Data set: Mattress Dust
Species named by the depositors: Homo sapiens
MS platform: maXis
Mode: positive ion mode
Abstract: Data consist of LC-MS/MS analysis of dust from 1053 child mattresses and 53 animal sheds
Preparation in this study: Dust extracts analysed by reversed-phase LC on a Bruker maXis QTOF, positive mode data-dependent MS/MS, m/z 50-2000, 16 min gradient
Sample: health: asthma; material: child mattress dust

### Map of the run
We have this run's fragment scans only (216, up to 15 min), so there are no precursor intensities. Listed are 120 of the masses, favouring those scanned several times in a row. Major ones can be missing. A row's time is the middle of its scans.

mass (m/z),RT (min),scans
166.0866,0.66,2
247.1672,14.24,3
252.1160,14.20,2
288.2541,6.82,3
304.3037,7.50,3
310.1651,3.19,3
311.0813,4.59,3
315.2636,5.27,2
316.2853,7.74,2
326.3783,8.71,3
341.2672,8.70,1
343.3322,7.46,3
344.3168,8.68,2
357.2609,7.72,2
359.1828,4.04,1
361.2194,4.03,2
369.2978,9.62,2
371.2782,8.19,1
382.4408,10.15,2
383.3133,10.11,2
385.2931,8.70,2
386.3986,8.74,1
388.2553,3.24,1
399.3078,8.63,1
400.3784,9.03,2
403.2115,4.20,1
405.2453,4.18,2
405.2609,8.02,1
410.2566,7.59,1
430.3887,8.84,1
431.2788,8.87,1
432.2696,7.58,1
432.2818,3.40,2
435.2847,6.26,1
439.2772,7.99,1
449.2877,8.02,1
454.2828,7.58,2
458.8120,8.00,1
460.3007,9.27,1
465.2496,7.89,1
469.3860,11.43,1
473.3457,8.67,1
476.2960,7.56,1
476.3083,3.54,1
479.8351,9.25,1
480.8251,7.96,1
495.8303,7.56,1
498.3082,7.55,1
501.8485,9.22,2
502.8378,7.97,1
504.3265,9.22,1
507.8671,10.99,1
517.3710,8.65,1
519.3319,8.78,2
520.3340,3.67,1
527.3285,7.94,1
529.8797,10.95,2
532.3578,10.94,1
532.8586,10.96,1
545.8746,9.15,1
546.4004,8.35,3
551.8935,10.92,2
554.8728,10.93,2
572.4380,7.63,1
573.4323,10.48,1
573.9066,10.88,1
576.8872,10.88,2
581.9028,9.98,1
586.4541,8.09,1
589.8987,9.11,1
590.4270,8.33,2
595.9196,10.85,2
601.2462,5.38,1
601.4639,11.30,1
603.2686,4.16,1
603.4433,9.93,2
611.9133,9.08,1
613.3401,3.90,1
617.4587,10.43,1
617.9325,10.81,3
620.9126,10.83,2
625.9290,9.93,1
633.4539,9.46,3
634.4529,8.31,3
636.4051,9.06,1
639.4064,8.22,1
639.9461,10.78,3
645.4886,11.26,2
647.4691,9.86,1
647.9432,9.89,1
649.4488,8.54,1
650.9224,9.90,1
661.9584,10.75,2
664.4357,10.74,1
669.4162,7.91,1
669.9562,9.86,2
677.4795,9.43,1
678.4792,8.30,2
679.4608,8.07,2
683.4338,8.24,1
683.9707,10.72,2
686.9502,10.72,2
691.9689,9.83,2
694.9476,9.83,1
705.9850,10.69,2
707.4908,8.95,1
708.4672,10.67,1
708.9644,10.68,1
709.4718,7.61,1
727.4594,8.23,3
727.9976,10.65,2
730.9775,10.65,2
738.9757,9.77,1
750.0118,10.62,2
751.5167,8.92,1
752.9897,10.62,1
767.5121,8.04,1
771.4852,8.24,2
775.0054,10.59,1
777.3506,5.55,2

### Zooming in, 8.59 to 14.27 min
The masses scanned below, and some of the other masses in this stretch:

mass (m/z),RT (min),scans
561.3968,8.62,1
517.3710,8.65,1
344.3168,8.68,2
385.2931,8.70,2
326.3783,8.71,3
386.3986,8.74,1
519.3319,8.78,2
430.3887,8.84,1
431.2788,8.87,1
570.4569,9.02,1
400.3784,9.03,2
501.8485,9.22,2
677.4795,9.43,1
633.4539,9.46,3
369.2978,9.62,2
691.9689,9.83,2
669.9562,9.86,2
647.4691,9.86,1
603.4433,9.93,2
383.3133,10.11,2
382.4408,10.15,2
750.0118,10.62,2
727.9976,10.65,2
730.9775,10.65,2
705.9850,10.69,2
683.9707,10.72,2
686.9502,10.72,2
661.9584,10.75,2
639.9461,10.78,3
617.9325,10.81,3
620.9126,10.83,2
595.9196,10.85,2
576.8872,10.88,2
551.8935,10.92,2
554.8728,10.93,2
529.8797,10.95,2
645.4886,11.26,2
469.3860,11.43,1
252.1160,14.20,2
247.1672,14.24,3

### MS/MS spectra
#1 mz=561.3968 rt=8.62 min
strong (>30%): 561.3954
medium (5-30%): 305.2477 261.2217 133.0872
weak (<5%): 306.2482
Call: Best ion formula, uncertain: C28H58NaO9+. This ion alone may not settle the call. Estimated probability 0.68.

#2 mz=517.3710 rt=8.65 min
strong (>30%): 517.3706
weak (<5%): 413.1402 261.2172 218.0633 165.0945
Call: Best ion formula, uncertain: C26H54NaO8+. This ion alone may not settle the call.

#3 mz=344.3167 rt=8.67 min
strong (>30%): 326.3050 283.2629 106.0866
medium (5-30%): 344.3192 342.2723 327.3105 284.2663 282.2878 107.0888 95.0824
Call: [M+H]+ of C20H41NO3; probably N,N-bis(2-hydroxyethyl)hexadecanamide, CCCCCCCCCCCCCCCC(=O)N(CCO)CCO or a near isomer. Estimated probability 0.75. Likely class: Fatty Acyls.
Peaks:
  344.3192 = precursor
  326.3050 = C20H40NO2+ loss of H2O
  283.2629 = C18H35O2+ loss of C2H7NO
  106.0866 = C4H12NO2+

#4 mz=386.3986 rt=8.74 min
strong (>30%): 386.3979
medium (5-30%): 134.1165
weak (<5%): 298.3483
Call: Ion C24H52NO2+, likely [M]+ of C24H52NO2; structure open. A better scan would help confirm this. Estimated probability 0.75.
Peaks:
  386.3979 = precursor
  298.3483 = C20H44N+ loss of C4H8O2
  134.1165 = C6H16NO2+
Ranked candidates for C24H52NO2 [M]+:
  2-(2-hydroxyethoxy)ethyl-dimethyl-octadecylazanium, CCCCCCCCCCCCCCCCCC[N+](C)(C)CCOCCO (12%)
  CCCCCCCCCCCCCCCCCC[N+](C)(C)CCC(O)CO (in silico) (4%)
  not listed (84%)

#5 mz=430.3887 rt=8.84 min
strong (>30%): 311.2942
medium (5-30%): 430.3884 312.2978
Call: [M]+ of C25H52NO4; a weak lead is bis(2-hydroxyethyl)-methyl-(2-octadecanoyloxyethyl)azanium, CCCCCCCCCCCCCCCCCC(=O)OCC[N+](C)(CCO)CCO or something close to it. Estimated probability 0.62.
Peaks:
  430.3884 = precursor
  311.2942 = C20H39O2+

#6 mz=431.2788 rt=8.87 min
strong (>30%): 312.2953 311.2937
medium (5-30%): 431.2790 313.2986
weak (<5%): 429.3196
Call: Composition C26H39O5+; not identified further. A better scan would help confirm this.

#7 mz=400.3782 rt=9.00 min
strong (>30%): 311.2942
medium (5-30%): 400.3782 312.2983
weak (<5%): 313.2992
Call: [M]+ of C24H50NO3; a weak lead is 2-hydroxyethyl-dimethyl-(2-octadecanoyloxyethyl)azanium, CCCCCCCCCCCCCCCCCC(=O)OCC[N+](C)(C)CCO or something close to it. Estimated probability 0.59.
Peaks:
  400.3782 = precursor
  311.2942 = C20H39O2+ loss of C4H11NO

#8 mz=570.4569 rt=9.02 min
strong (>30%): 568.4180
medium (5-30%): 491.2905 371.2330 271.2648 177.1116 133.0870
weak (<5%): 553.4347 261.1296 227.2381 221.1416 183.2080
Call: Ion C29H64NO9+, likely [M+NH4]+ of C29H60O9; structure open. Much of the strong signal is not assigned to this ion.

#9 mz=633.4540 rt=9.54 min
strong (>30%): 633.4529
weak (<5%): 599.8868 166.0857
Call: Composition C32H66NaO10+; not identified further. This ion alone may not settle the call.

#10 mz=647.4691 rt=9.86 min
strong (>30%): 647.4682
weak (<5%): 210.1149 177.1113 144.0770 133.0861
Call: Ion C33H68NaO10+, likely [M+Na]+ of C33H68O10; structure open. A better scan would help confirm this. Estimated probability 0.71.
Ranked candidates for C33H68O10 [M+Na]+:
  CCCCCCCCCCCCCCCOCCOCCOCCOCCOCCOCCOCCOCCOCCO (15%)
  CCCCCCCCCCCCOCC(C)OCC(C)OCC(C)OCCOCCOCCOCCOCCOCCO (6%)
  CCCCCCCCCCCCCOCCOCCOCCOCCOCCOCCOCCOCCOCCOCC (5%)
  not listed (74%)

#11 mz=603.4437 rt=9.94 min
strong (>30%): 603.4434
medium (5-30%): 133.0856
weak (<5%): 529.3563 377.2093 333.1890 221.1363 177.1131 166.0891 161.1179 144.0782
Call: Ion C31H64NaO9+, likely [M+Na]+ of C31H64O9; structure open. Estimated probability 0.77.
Peaks:
  603.4434 = precursor
  333.1890 = C14H30NaO7+
  161.1179 = C8H17O3+
Ranked candidates for C31H64O9 [M+Na]+:
  CCCCCCCCCCCCCCCOCCOCCOCCOCCOCCOCCOCCOCCO (28%)
  CCCCCCCCCCCCCOCCOCCOCCOCCOCCOCCOCCOCCOCC (16%)
  CCCCCCCCCCCCOCC(C)OCC(C)OCC(C)OCCOCCOCCOCCOCCO (4%)
  not listed (52%)

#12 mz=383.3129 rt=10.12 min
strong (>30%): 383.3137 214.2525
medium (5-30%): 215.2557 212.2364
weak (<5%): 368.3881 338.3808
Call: No formula scored well. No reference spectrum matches.

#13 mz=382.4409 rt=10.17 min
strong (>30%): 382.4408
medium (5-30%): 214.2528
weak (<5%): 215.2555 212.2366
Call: [M]+ of C26H56N; a weak lead is Didodecyl-dimethylammonium, CCCCCCCCCCCC[N+](C)(C)CCCCCCCCCCCC or something close to it. Estimated probability 0.53.
Peaks:
  382.4408 = precursor
  214.2528 = C14H32N+
  212.2366 = C14H30N+
Ranked candidates for C26H56N [M]+:
  Didodecyl-dimethylammonium, CCCCCCCCCCCC[N+](C)(C)CCCCCCCCCCCC (46%)
  not listed (54%)

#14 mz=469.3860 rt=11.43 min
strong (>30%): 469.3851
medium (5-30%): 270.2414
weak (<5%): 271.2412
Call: Composition C26H54NaO5+; not identified further. This ion alone may not settle the call.

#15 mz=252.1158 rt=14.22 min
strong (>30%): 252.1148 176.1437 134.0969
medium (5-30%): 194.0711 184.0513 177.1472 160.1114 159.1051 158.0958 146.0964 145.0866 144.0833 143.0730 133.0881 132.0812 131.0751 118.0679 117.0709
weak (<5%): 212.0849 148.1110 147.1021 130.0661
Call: Formula candidates: C12H18N3OS+ 0.27. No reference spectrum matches.

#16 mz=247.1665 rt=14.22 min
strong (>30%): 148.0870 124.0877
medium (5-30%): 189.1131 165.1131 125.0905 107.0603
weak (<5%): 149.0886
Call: Best ion formula, uncertain: C12H19N6+. Estimated probability 0.74.
Peaks:
  189.1131 = C10H13N4+ loss of C2H6N2
  165.1131 = C8H13N4+ loss of C4H6N2
  148.0870 = C8H10N3+ loss of C4H9N3
  124.0877 = C6H10N3+
  107.0603 = C6H7N2+

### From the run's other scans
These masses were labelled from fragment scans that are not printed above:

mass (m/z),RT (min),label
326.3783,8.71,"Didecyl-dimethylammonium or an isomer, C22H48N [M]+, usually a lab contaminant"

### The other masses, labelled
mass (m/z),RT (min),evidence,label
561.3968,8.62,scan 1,tentatively C28H58NaO9+
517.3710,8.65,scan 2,tentatively C26H54NaO8+
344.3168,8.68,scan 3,"likely N,N-bis(2-hydroxyethyl)hexadecanamide or an isomer, C20H41NO3 [M+H]+, usually a lab contaminant"
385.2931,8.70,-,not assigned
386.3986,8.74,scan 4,probably C24H52NO2 [M]+
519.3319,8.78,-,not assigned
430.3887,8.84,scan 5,"tentatively bis(2-hydroxyethyl)-methyl-(2-octadecanoyloxyethyl)azanium or an isomer, C25H52NO4 [M]+, usually a lab contaminant"
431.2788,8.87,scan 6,probably C26H39O5+
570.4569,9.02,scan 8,probably C29H60O9 [M+NH4]+ (the spectrum may be mixed)
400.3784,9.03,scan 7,"tentatively 2-hydroxyethyl-dimethyl-(2-octadecanoyloxyethyl)azanium or an isomer, C24H50NO3 [M]+, usually a lab contaminant"
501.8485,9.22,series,"likely a PEG-type polymer or detergent, one of a series 44.026 Da apart in neutral mass"
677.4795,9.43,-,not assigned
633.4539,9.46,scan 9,probably C32H66NaO10+
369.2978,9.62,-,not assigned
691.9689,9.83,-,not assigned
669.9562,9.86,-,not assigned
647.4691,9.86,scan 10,probably C33H68O10 [M+Na]+
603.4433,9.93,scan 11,probably C31H64O9 [M+Na]+
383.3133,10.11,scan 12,not assigned
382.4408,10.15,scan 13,"tentatively Didodecyl-dimethylammonium or an isomer, C26H56N [M]+, usually a lab contaminant"
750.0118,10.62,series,"likely a PEG-type polymer or detergent, one of a series 44.026 Da apart in neutral mass"
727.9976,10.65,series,"likely a PEG-type polymer or detergent, one of a series 44.026 Da apart in neutral mass"
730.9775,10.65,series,"likely a PEG-type polymer or detergent, one of a series 44.026 Da apart in neutral mass"
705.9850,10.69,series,"likely a PEG-type polymer or detergent, one of a series 44.026 Da apart in neutral mass"
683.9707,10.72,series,"likely a PEG-type polymer or detergent, one of a series 44.026 Da apart in neutral mass"
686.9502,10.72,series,"likely a PEG-type polymer or detergent, one of a series 44.026 Da apart in neutral mass"
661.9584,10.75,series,"likely a PEG-type polymer or detergent, one of a series 44.026 Da apart in neutral mass"
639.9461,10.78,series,"likely a PEG-type polymer or detergent, one of a series 44.026 Da apart in neutral mass"
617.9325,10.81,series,"likely a PEG-type polymer or detergent, one of a series 44.026 Da apart in neutral mass"
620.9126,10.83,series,"likely a PEG-type polymer or detergent, one of a series 44.026 Da apart in neutral mass"
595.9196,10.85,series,"likely a PEG-type polymer or detergent, one of a series 44.026 Da apart in neutral mass"
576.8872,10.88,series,"likely a PEG-type polymer or detergent, one of a series 44.026 Da apart in neutral mass"
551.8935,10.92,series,"likely a PEG-type polymer or detergent, one of a series 44.026 Da apart in neutral mass"
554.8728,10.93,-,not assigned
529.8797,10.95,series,"likely a PEG-type polymer or detergent, one of a series 44.026 Da apart in neutral mass"
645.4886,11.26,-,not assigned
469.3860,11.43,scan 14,probably C26H54NaO5+
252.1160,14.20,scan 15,not assigned
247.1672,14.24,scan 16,tentatively C12H19N6+